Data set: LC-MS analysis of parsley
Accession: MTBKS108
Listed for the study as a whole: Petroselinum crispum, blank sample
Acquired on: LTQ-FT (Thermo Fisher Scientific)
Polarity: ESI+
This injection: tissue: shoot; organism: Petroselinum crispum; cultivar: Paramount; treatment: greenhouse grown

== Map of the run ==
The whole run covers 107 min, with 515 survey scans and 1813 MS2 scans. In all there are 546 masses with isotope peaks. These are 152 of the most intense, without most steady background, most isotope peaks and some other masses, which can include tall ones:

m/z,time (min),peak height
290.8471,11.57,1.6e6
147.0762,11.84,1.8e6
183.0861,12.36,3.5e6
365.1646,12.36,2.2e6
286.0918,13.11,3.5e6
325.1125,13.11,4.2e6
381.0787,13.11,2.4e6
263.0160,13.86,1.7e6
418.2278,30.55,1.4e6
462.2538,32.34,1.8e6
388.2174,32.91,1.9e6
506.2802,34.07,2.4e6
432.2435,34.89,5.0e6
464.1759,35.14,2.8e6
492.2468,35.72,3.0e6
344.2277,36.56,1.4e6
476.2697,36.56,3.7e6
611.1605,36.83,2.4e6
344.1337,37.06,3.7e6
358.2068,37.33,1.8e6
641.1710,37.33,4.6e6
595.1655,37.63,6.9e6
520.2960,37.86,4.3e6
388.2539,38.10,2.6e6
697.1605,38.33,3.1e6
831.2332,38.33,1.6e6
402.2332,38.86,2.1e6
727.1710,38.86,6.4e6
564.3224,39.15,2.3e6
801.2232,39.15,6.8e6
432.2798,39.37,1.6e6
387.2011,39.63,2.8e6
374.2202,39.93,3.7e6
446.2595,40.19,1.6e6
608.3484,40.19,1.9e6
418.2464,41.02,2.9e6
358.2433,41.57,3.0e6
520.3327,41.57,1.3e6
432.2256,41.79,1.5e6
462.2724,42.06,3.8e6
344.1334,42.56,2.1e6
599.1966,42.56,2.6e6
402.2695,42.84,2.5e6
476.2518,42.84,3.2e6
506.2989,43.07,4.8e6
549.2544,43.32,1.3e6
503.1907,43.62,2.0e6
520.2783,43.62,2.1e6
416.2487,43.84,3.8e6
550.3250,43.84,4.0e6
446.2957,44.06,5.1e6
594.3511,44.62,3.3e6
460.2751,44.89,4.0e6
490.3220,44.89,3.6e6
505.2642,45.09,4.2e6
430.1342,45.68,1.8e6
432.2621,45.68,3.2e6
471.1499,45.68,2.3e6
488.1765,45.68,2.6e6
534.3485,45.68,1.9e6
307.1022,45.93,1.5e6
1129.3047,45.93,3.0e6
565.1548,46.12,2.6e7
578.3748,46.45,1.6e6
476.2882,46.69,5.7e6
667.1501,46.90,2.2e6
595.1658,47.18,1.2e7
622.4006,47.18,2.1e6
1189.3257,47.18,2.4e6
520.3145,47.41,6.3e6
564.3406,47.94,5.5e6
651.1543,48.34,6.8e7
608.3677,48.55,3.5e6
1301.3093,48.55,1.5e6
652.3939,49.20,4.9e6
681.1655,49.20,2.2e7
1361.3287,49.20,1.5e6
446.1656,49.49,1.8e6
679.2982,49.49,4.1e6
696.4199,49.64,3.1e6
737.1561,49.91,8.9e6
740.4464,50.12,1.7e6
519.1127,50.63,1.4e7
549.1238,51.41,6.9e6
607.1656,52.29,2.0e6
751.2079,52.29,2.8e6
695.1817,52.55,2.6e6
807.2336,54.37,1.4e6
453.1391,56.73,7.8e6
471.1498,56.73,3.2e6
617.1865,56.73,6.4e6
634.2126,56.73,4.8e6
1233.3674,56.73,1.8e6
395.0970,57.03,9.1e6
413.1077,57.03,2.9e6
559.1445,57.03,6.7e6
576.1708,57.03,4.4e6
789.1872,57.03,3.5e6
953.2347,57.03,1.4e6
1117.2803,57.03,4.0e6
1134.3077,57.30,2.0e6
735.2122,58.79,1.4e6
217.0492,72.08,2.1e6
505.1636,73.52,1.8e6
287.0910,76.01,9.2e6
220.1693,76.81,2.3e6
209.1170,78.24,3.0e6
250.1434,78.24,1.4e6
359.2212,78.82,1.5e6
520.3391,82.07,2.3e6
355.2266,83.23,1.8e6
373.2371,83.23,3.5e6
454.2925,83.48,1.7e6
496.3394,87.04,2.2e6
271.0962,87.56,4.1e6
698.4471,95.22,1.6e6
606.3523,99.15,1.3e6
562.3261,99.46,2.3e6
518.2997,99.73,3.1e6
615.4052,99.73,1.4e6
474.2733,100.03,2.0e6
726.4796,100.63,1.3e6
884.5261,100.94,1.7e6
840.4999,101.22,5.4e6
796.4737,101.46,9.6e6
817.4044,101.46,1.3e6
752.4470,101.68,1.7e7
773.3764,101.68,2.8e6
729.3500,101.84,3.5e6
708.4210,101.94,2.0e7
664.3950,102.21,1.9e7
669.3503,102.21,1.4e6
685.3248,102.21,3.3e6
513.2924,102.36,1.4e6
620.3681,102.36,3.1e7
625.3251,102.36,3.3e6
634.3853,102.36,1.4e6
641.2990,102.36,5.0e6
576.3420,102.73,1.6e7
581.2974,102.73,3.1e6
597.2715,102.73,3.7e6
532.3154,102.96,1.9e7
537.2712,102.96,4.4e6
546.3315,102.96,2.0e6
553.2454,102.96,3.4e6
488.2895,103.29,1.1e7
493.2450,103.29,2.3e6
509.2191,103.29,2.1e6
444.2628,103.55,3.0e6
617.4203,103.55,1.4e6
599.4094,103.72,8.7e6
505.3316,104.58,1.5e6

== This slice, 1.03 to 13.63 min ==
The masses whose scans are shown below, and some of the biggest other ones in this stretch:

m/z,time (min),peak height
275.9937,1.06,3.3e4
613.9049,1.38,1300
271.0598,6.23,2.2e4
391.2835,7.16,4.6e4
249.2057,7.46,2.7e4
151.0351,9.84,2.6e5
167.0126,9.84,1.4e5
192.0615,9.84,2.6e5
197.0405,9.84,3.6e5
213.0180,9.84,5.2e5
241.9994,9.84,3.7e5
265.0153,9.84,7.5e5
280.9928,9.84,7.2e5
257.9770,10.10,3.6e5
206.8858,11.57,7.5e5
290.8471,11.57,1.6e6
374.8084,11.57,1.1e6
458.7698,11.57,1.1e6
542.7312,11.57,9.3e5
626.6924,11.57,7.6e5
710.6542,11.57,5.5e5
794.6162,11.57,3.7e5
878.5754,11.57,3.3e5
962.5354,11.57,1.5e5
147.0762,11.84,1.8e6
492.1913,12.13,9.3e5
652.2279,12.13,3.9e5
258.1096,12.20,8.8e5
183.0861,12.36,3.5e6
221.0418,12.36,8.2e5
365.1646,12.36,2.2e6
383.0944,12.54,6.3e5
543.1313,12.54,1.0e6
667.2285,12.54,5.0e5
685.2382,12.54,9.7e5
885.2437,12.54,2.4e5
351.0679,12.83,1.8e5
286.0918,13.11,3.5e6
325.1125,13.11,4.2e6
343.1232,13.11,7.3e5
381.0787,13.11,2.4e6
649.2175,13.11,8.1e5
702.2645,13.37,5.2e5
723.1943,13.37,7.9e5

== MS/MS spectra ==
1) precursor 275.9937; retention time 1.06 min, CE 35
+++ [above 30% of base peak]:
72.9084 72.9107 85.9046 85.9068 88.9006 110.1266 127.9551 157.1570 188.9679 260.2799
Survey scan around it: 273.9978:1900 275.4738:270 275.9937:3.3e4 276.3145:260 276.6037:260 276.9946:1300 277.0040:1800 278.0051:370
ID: Reads as inorganic or metal-containing ion. (p = 0.65)

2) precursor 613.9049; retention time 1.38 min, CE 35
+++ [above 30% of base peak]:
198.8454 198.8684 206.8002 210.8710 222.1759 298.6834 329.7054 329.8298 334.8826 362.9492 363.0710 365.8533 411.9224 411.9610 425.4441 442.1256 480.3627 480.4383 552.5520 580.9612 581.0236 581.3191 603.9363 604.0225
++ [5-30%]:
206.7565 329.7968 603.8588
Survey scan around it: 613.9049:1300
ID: Reads as inorganic or metal-containing ion. (p = 0.65)

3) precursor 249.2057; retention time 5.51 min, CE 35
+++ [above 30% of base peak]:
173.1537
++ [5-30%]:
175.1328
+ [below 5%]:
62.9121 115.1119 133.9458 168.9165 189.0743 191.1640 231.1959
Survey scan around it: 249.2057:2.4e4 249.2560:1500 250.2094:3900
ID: C13H29O4+; most likely C13H28O4 as [M+H]+. No structure assigned. (p = 0.97). Class: Organooxygen compounds.
Peak formulas, by exact mass:
175.1328 C9H19O3+ (loss of C4H10O)
173.1537 C10H21O2+ (loss of C3H8O2)

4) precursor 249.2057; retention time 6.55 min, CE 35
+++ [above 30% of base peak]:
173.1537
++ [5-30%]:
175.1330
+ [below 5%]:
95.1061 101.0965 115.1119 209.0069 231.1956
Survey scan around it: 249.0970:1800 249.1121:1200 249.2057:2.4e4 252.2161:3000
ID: C13H29O4+; most likely C13H28O4 as [M+H]+. No structure assigned. (p = 0.97). Class: Organooxygen compounds.
Peak formulas, by exact mass:
175.1330 C9H19O3+ (loss of C4H10O)
173.1537 C10H21O2+ (loss of C3H8O2)

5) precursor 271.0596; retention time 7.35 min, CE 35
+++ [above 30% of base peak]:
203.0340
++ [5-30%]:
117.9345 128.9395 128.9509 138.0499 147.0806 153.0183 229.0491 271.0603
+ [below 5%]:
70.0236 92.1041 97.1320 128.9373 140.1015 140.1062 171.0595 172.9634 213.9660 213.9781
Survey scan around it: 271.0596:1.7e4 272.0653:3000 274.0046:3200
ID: The ion is C15H11O5+. (p = 0.91).
Peak formulas, by exact mass:
271.0603 precursor
229.0491 C13H9O4+ (loss of C2H2O)
203.0340 C11H7O4+ (loss of C4H4O)
153.0183 C7H5O4+

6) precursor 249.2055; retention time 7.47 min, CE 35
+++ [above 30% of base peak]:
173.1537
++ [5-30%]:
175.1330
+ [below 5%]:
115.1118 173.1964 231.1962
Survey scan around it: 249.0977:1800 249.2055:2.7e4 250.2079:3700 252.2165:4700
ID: C13H29O4+; most likely C13H28O4 as [M+H]+. No structure assigned. (p = 0.97). Class: Organooxygen compounds.
Peak formulas, by exact mass:
175.1330 C9H19O3+ (loss of C4H10O)
173.1537 C10H21O2+ (loss of C3H8O2)

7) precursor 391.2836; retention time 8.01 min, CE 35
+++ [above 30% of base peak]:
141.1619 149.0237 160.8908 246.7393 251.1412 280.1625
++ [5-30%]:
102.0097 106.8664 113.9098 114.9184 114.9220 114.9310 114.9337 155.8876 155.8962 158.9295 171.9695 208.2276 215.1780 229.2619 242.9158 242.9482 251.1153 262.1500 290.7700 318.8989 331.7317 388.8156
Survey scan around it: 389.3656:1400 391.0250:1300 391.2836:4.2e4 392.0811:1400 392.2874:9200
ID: Best ion formula, uncertain: C24H39O4+. Much of the strong signal is not assigned to this ion.

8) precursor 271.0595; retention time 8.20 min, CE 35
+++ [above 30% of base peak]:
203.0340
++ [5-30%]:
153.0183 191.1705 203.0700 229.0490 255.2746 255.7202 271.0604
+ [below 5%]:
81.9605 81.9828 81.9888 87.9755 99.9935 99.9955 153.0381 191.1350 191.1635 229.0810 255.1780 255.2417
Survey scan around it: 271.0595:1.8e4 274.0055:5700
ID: Best ion formula, uncertain: C15H11O5+. (p = 0.90).
Peak formulas, by exact mass:
271.0604 precursor
229.0490 C13H9O4+ (loss of C2H2O)
203.0340 C11H7O4+ (loss of C4H4O)
153.0183 C7H5O4+

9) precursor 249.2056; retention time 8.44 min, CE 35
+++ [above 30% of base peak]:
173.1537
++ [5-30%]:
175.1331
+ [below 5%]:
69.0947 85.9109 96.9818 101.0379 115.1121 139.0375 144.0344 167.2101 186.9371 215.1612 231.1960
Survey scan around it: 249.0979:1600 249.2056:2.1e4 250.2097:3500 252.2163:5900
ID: C13H29O4+; most likely C13H28O4 as [M+H]+. No structure assigned. (p = 0.97). Class: Organooxygen compounds.
Peak formulas, by exact mass:
175.1331 C9H19O3+ (loss of C4H10O)
173.1537 C10H21O2+ (loss of C3H8O2)

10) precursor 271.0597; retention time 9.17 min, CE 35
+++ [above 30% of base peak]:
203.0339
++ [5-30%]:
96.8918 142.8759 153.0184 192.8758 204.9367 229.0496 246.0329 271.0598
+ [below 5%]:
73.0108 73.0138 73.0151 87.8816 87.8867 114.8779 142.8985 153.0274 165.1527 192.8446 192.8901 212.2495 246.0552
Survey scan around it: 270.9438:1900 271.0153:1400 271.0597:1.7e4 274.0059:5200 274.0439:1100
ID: Best ion formula, uncertain: C15H11O5+. (p = 0.89).
Peak formulas, by exact mass:
271.0598 precursor
229.0496 C13H9O4+ (loss of C2H2O)
203.0339 C11H7O4+ (loss of C4H4O)
153.0184 C7H5O4+

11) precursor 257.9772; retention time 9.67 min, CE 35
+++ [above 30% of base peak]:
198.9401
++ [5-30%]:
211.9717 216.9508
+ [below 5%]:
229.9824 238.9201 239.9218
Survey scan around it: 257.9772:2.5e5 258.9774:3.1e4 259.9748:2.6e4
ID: Reads as inorganic or metal-containing ion. (p = 0.80)

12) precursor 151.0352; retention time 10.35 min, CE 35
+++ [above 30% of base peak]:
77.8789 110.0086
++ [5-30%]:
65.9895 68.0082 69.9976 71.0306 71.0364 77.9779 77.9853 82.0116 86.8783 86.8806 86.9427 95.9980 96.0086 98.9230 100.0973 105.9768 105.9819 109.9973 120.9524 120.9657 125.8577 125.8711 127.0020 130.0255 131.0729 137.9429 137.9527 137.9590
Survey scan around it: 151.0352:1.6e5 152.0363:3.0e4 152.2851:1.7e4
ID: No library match. No confident formula. Mass differences fit C2H7N to 105.9768.

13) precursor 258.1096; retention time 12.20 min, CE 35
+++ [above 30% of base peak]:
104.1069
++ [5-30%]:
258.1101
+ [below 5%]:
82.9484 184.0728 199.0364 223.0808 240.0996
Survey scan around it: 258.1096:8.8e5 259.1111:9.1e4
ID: The ion is C8H21NO6P+. (p = 0.99). Class: Glycerophospholipids.
Peak formulas, by exact mass:
258.1101 precursor
104.1069 C5H14NO+

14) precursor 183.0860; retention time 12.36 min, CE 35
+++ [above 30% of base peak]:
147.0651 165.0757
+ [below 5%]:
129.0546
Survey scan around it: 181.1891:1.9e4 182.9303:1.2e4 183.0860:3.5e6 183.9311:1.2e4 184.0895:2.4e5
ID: Tentatively Mannitol, OCC(O)C(O)C(O)C(O)CO or a related isomer (C6H14O6, [M+H]+). (p = 0.63).
Peak formulas, by exact mass:
165.0757 C6H13O5+ (loss of H2O)
147.0651 C6H11O4+ (loss of 2 H2O)
129.0546 C6H9O3+ (loss of 3 H2O)
Chance of each structure for C6H14O6 [M+H]+:
Mannitol, OCC(O)C(O)C(O)C(O)CO: 0.33
something else: 0.67

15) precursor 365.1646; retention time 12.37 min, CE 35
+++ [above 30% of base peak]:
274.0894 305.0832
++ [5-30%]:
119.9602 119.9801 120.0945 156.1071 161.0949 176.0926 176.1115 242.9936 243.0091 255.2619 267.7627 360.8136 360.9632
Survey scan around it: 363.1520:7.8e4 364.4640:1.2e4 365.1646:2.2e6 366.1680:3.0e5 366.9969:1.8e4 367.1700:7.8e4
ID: Best ion formula, uncertain: C12H29O12+. Another ion of the same compound would help confirm this. Much of the strong signal is not assigned to this ion.

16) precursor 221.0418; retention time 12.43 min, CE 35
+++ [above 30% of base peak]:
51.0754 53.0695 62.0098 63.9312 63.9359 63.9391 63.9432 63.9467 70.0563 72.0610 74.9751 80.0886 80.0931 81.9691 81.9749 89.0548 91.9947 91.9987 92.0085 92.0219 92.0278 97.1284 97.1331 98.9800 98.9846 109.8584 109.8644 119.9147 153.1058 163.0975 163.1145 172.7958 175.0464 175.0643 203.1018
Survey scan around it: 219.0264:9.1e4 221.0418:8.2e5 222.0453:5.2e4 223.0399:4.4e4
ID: Appears at about the same time as scan 14, and the two masses fit one molecule, C6H14O6, as [M+H]+ there and [M+K]+ here. That would make the ion C6H14KO6+.

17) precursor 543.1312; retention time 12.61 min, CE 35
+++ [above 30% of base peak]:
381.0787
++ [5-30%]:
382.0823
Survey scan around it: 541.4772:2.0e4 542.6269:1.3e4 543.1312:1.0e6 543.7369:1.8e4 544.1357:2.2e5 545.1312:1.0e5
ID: Best ion formula, uncertain: C21H28NaO15+. (p = 0.66).
Peak formulas, by exact mass:
381.0787 C15H18NaO10+

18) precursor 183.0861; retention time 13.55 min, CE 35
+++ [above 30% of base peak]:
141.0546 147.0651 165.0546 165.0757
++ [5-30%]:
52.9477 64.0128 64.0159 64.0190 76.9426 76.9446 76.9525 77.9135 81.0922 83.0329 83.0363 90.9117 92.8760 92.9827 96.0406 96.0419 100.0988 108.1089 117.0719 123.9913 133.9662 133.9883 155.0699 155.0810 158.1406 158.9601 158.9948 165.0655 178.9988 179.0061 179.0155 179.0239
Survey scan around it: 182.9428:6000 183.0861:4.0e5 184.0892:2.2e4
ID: Tentatively Mannitol, OCC(O)C(O)C(O)C(O)CO or a related isomer (C6H14O6, [M+H]+). (p = 0.56).
Peak formulas, by exact mass:
165.0757 C6H13O5+ (loss of H2O)
147.0651 C6H11O4+ (loss of 2 H2O)

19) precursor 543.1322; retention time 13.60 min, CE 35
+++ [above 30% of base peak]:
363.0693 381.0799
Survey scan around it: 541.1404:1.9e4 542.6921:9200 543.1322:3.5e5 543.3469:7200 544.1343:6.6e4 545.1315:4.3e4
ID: C21H28NaO15+; most likely C21H28O15 as [M+Na]+. No structure assigned. (p = 0.97).
Peak formulas, by exact mass:
381.0799 C15H18NaO10+
363.0693 C15H16NaO9+

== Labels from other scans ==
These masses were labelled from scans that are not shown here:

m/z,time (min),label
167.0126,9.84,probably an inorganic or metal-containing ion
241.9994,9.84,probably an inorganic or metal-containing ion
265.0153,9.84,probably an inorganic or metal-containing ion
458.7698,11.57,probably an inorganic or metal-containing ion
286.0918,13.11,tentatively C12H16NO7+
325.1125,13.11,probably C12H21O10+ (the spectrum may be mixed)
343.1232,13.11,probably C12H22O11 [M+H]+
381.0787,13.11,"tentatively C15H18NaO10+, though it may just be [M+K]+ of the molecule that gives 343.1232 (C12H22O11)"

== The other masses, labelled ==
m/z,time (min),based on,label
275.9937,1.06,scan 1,probably an inorganic or metal-containing ion
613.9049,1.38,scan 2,probably an inorganic or metal-containing ion
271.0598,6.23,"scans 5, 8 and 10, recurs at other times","C15H11O5+ (perhaps background, or a peak's tail)"
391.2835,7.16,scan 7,tentatively C24H39O4+ (the spectrum may be mixed)
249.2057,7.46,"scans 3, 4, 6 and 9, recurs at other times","probably C13H28O4 [M+H]+ (perhaps background, or a peak's tail)"
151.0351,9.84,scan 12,not assigned
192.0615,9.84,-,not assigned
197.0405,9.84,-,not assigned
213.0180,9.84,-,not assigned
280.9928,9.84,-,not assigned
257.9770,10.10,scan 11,probably an inorganic or metal-containing ion
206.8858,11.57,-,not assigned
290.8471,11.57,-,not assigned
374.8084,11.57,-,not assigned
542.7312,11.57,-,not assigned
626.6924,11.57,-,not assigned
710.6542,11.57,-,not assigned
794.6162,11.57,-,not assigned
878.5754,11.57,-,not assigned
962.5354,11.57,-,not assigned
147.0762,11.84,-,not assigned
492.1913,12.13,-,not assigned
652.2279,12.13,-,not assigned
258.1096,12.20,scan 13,C8H21NO6P+
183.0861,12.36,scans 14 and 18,"tentatively Mannitol or an isomer, C6H14O6 [M+H]+"
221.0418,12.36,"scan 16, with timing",probably [M+K]+ of the molecule that gives 183.0861 (tentatively Mannitol or an isomer)
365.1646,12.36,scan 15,tentatively C12H29O12+ (the spectrum may be mixed)
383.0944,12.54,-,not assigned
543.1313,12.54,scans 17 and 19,probably C21H28O15 [M+Na]+
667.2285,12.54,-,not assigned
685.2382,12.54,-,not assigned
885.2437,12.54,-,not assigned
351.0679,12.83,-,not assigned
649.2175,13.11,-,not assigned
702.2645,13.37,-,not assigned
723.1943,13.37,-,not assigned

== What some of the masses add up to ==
- At 12.36 min, 2 masses probably come from one molecule, tentatively Mannitol or an isomer (C6H14O6): 183.0861 [M+H]+ and 221.0418 [M+K]+.